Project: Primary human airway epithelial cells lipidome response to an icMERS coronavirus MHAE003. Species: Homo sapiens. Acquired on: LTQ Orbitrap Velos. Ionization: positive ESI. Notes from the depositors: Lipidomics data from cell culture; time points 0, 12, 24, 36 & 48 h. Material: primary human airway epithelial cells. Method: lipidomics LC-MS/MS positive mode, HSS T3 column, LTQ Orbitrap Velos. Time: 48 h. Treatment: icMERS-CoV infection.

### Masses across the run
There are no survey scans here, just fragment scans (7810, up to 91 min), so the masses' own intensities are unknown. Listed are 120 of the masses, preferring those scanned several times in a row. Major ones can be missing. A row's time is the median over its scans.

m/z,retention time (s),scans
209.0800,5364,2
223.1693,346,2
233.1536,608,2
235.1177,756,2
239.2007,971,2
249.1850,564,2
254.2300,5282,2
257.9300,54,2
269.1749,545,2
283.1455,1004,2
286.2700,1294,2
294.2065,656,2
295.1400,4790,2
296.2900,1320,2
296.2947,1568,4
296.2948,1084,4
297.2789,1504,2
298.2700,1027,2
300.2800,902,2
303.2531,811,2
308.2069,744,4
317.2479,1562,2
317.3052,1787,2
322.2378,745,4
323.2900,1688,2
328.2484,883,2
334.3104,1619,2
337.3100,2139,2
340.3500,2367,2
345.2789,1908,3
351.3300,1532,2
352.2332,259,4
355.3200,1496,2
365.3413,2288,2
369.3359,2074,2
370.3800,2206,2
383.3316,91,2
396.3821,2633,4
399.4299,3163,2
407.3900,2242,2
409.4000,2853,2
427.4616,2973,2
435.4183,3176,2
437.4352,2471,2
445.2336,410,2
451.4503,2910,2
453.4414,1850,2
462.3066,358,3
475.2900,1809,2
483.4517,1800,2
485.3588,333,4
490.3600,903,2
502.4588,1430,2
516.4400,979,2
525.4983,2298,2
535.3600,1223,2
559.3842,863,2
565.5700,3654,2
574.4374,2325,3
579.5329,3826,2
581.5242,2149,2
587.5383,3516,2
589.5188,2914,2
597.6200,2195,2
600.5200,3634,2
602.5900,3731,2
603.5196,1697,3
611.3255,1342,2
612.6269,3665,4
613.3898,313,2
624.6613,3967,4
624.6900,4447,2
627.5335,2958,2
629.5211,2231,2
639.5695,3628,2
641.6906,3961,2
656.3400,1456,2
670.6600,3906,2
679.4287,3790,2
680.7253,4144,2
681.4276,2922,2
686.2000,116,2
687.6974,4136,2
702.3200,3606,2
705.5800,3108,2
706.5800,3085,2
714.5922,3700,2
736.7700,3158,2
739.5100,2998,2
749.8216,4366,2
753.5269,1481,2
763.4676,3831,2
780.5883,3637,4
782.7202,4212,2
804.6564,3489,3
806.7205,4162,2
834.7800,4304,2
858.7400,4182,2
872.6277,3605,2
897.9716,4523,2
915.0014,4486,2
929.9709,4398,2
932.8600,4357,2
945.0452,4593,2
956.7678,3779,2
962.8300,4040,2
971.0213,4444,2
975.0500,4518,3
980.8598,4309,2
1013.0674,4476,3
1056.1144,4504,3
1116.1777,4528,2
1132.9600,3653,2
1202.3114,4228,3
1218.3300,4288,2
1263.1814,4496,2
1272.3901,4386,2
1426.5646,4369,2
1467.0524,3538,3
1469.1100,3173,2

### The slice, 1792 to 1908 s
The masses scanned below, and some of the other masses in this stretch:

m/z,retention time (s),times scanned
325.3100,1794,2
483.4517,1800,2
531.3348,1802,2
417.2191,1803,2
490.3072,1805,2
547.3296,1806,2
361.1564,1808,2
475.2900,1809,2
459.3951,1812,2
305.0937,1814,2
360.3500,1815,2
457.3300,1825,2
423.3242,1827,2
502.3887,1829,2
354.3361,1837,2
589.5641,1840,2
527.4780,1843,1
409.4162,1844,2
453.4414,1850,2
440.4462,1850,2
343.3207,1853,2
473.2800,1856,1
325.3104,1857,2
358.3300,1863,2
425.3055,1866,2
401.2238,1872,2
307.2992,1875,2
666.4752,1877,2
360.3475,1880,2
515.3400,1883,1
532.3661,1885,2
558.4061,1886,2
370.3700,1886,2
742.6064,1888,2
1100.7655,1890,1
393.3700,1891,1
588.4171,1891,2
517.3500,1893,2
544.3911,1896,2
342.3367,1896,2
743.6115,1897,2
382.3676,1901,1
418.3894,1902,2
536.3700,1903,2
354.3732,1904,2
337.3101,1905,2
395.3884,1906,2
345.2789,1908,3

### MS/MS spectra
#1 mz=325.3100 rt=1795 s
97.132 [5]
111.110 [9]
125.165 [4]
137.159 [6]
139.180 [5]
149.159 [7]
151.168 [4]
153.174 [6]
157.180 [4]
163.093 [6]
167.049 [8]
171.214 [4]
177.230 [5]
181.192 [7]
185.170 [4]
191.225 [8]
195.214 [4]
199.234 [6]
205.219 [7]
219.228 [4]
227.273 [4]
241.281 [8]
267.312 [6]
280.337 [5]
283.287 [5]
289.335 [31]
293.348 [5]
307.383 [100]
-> Composition C21H41O2+; not identified further. A better scan would help confirm this. Some main peaks are unassigned, so the spectrum may be mixed.

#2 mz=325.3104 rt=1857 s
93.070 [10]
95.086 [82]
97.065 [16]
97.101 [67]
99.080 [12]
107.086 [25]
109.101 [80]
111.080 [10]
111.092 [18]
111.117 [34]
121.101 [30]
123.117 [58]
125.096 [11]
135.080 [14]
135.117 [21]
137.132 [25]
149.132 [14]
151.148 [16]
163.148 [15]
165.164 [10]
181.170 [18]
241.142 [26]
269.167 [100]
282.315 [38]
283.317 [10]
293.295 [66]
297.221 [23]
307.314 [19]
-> C21H41O2+; most likely C21H40O2 as [M+H]+. No structure assigned.
Fragment ions:
- 165.164 C12H21+ (loss of C9H20O2)
- 163.148 C12H19+
- 151.148 C11H19+ (loss of C10H22O2)
- 149.132 C11H17+
- 137.132 C10H17+ (loss of C11H24O2)
- 135.117 C10H15+
- 125.096 C8H13O+
- 123.117 C9H15+
- 121.101 C9H13+
- 111.117 C8H15+
- 111.080 C7H11O+
- 109.101 C8H13+
- 107.086 C8H11+
- 99.080 C6H11O+
- 97.101 C7H13+
- 97.065 C6H9O+
- 95.086 C7H11+
- 93.070 C7H9+

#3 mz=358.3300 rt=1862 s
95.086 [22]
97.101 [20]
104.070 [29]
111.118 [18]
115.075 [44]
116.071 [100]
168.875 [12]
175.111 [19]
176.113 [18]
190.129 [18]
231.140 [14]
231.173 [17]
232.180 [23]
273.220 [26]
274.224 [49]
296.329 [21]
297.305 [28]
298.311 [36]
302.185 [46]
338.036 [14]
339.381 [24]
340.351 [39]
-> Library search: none. No confident formula. Losses from the precursor: C2H4O2 to 298.311. Small ions: 116.071 C5H10NO2+, 111.118 C8H15+, 104.070 C4H10NO2+, 97.101 C7H13+, 95.086 C7H11+.

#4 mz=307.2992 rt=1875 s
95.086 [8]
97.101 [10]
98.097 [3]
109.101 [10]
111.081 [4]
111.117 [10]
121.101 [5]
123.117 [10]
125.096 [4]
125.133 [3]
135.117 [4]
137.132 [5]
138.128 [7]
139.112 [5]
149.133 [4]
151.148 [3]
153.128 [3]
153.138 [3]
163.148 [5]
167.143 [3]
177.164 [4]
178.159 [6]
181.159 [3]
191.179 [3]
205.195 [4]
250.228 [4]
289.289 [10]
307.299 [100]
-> Composition C21H39O+; not identified further.
Fragment ions:
- 307.299 C21H39O+ precursor
- 289.289 C21H37+ (loss of H2O)
- 205.195 C15H25+ (loss of C6H14O)
- 191.179 C14H23+ (loss of C7H16O)
- 181.159 C12H21O+ (loss of C9H18)
- 177.164 C13H21+ (loss of C8H18O)
- 167.143 C11H19O+ (loss of C10H20)
- 163.148 C12H19+ (loss of C9H20O)
- 153.128 C10H17O+ (loss of C11H22)
- 151.148 C11H19+ (loss of C10H20O)
- 149.133 C11H17+ (loss of C10H22O)
- 139.112 C9H15O+ (loss of C12H24)
- 137.132 C10H17+ (loss of C11H22O)
- 135.117 C10H15+ (loss of C11H24O)
- 125.133 C9H17+ (loss of C12H22O)
- 125.096 C8H13O+ (loss of C13H26)
- 123.117 C9H15+ (loss of C12H24O)
- 121.101 C9H13+ (loss of C12H26O)
- 111.117 C8H15+ (loss of C13H24O)
- 111.081 C7H11O+ (loss of C14H28)
- 109.101 C8H13+ (loss of C13H26O)
- 97.101 C7H13+
- 95.086 C7H11+

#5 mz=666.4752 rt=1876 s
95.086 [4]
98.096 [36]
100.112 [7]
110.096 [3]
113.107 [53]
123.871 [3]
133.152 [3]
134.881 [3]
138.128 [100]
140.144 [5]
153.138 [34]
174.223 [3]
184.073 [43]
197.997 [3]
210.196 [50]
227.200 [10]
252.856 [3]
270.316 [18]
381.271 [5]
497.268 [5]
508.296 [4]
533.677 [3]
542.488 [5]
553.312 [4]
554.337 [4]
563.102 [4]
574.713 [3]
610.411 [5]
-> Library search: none. No confident formula. Small ions: 153.138 C9H17N2+, 138.128 C9H16N+, 113.107 C6H13N2+, 100.112 C6H14N+, 98.096 C6H12N+.

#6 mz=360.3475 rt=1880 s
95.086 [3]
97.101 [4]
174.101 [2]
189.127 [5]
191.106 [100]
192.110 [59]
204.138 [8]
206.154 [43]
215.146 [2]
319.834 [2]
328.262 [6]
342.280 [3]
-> Tentative composition C21H46NO3+. A better scan would help confirm this.

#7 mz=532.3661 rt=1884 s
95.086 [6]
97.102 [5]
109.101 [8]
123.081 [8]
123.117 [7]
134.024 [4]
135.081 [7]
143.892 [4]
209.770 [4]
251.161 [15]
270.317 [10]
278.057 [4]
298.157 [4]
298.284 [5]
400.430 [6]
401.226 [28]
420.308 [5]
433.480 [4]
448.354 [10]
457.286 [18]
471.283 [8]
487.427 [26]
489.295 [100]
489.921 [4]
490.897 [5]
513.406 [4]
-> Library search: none. No confident formula. Small ions: 123.117 C9H15+, 109.101 C8H13+, 97.102 C7H13+, 95.086 C7H11+.

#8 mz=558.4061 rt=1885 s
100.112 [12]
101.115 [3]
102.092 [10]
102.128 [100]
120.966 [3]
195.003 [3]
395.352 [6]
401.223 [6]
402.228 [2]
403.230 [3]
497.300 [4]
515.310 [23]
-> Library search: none. No confident formula. Small ions: 102.128 C6H16N+, 100.112 C6H14N+.

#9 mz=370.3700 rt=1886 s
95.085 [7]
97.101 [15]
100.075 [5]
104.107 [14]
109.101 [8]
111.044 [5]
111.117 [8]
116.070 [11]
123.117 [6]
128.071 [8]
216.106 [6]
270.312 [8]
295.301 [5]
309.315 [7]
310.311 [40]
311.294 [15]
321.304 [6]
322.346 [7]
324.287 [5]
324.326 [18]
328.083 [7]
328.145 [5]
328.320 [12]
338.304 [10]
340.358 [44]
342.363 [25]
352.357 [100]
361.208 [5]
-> Tentative composition C23H48NO2+.
Fragment ions:
- 352.357 C23H46NO+ (loss of H2O)
- 340.358 C22H46NO+ (loss of CH2O)
- 328.320 C20H42NO2+ (loss of C3H6)
- 324.326 C21H42NO+ (loss of C2H6O)
- 322.346 C22H44N+ (loss of CH4O2)
- 311.294 C20H39O2+ (loss of C3H9N)
- 310.311 C20H40NO+ (loss of C3H8O)
- 309.315 C21H41O+ (loss of C2H7NO)
- 295.301 C20H39O+ (loss of C3H9NO)
- 123.117 C9H15+
- 116.070 C5H10NO2+
- 111.117 C8H15+
- 109.101 C8H13+
- 104.107 C5H14NO+
- 100.075 C5H10NO+
- 97.101 C7H13+
- 95.085 C7H11+

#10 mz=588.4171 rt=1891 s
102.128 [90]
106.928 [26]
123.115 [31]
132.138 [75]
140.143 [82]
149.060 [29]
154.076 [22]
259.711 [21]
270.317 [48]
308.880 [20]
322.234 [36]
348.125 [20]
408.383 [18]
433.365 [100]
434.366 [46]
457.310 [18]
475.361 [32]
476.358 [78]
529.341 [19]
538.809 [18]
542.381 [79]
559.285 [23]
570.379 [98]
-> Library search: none. No confident formula. Small ions: 140.143 C9H18N+, 132.138 C7H18NO+, 102.128 C6H16N+.

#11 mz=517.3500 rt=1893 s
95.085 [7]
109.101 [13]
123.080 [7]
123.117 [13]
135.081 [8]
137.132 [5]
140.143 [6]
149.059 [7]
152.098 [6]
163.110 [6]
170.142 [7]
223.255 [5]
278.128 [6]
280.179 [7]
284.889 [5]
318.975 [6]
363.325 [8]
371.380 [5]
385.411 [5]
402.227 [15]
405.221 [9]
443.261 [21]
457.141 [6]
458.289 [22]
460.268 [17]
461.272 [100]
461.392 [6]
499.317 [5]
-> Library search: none. No confident formula. Small ions: 140.143 C9H18N+, 137.132 C10H17+, 135.081 C9H11O+, 123.117 C9H15+, 109.101 C8H13+, 95.085 C7H11+.

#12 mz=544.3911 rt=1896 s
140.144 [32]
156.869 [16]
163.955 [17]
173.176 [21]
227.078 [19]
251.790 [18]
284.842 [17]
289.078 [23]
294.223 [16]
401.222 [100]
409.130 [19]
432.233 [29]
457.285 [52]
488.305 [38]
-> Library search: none. No confident formula. Small ions: 173.176 C8H21N4+, 140.144 C9H18N+.

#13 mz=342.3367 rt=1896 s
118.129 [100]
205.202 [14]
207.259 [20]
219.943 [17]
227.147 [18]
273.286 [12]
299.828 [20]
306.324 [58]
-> Tentative composition C21H44NO2+. A better scan would help confirm this. Some main peaks are unassigned, so the spectrum may be mixed.

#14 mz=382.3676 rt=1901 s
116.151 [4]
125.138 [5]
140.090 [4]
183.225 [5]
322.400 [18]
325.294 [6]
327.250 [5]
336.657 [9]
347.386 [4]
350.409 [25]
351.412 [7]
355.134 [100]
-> Tentative composition C24H48NO2+. A better scan would help confirm this. Some main peaks are unassigned, so the spectrum may be mixed.

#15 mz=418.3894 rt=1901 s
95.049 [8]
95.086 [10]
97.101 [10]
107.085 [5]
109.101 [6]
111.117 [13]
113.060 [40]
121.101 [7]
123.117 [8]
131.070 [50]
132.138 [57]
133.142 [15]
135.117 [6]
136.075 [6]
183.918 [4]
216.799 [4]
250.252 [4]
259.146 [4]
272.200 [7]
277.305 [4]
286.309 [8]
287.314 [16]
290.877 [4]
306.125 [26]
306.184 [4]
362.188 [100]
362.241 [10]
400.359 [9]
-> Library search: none. No confident formula. Small ions: 135.117 C10H15+, 132.138 C7H18NO+, 123.117 C9H15+, 121.101 C9H13+, 111.117 C8H15+, 109.101 C8H13+, 97.101 C7H13+, 95.086 C7H11+.

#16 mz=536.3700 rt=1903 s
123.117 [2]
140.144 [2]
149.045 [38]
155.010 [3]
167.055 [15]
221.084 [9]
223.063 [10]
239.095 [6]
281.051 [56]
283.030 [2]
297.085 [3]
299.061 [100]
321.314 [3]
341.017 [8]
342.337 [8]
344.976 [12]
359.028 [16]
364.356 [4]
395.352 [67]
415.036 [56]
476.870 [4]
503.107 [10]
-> Lipid: LPE 22:1 (C27H54NO7P, [M+H]+). Double-bond position and branching are not determined.
Fragment ions:
- 395.352 C25H47O3+ (loss of C2H8NO4P)
- 364.356 C24H46NO+ (loss of C3H9O6P)
- 342.337 C21H44NO2+ (loss of C6H11O5P)

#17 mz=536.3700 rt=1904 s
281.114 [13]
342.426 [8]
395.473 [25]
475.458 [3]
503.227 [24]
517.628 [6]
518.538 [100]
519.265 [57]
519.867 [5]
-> Composition C27H55NO7P+; not identified further. A better scan would help confirm this. Some main peaks are unassigned, so the spectrum may be mixed.

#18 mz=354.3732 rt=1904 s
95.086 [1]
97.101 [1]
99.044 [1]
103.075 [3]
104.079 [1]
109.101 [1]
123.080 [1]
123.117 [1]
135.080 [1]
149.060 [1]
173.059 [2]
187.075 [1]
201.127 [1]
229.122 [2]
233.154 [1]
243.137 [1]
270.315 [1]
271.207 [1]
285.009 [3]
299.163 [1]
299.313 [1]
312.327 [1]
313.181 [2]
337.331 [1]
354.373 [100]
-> Tentative composition C23H48NO+. A better scan would help confirm this.

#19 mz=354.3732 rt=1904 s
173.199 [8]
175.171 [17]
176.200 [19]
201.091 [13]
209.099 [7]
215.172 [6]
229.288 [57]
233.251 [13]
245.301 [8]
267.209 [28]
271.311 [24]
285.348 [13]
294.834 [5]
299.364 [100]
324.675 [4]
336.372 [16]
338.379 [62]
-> Tentative composition C23H48NO+. A better scan would help confirm this. Some main peaks are unassigned, so the spectrum may be mixed.

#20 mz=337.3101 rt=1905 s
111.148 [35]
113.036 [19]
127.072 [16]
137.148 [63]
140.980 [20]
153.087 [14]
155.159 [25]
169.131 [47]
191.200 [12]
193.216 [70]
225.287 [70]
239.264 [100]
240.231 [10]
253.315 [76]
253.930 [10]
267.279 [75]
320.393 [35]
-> Composition C22H41O2+; not identified further. A better scan would help confirm this. Some main peaks are unassigned, so the spectrum may be mixed.

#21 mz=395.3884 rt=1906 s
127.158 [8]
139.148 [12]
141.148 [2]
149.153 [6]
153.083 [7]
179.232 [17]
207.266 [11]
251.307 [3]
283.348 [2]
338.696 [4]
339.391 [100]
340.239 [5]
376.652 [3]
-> Composition C26H51O2+; not identified further. A better scan would help confirm this. Some main peaks are unassigned, so the spectrum may be mixed.

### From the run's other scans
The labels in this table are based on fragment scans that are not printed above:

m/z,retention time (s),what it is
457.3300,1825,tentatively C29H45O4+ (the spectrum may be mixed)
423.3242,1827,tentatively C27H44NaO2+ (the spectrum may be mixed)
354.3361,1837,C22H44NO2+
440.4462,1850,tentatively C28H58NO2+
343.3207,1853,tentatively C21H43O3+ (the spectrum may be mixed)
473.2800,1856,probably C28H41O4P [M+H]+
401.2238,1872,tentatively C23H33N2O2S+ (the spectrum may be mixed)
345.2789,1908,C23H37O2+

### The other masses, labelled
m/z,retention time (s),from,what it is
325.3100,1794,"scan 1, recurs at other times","probably C21H41O2+ (the spectrum may be mixed) (perhaps background, or a peak's tail)"
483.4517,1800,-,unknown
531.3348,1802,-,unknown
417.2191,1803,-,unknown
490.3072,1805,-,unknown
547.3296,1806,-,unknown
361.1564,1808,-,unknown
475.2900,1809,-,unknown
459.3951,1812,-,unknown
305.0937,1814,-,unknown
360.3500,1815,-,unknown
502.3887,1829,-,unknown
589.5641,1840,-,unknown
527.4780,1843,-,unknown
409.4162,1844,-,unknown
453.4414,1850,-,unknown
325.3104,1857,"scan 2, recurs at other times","probably C21H40O2 [M+H]+ (perhaps background, or a peak's tail)"
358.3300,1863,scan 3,unknown
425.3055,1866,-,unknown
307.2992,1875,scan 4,C21H39O+
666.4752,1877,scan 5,unknown
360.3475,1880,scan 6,tentatively C21H46NO3+
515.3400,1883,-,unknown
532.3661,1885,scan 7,unknown
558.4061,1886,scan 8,unknown
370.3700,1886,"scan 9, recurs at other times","tentatively C23H48NO2+ (perhaps background, or a peak's tail)"
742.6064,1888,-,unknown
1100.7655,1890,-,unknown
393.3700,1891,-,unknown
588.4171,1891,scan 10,unknown
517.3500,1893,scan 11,unknown
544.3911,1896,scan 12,unknown
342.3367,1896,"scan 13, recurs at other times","tentatively C21H44NO2+ (the spectrum may be mixed) (perhaps background, or a peak's tail)"
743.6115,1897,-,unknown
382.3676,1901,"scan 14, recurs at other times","tentatively C24H48NO2+ (the spectrum may be mixed) (perhaps background, or a peak's tail)"
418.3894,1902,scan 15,unknown
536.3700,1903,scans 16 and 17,"LPE 22:1, C27H54NO7P [M+H]+"
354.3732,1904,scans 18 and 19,tentatively C23H48NO+
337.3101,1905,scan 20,probably C22H41O2+ (the spectrum may be mixed)
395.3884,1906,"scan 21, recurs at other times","probably C26H51O2+ (the spectrum may be mixed) (perhaps background, or a peak's tail)"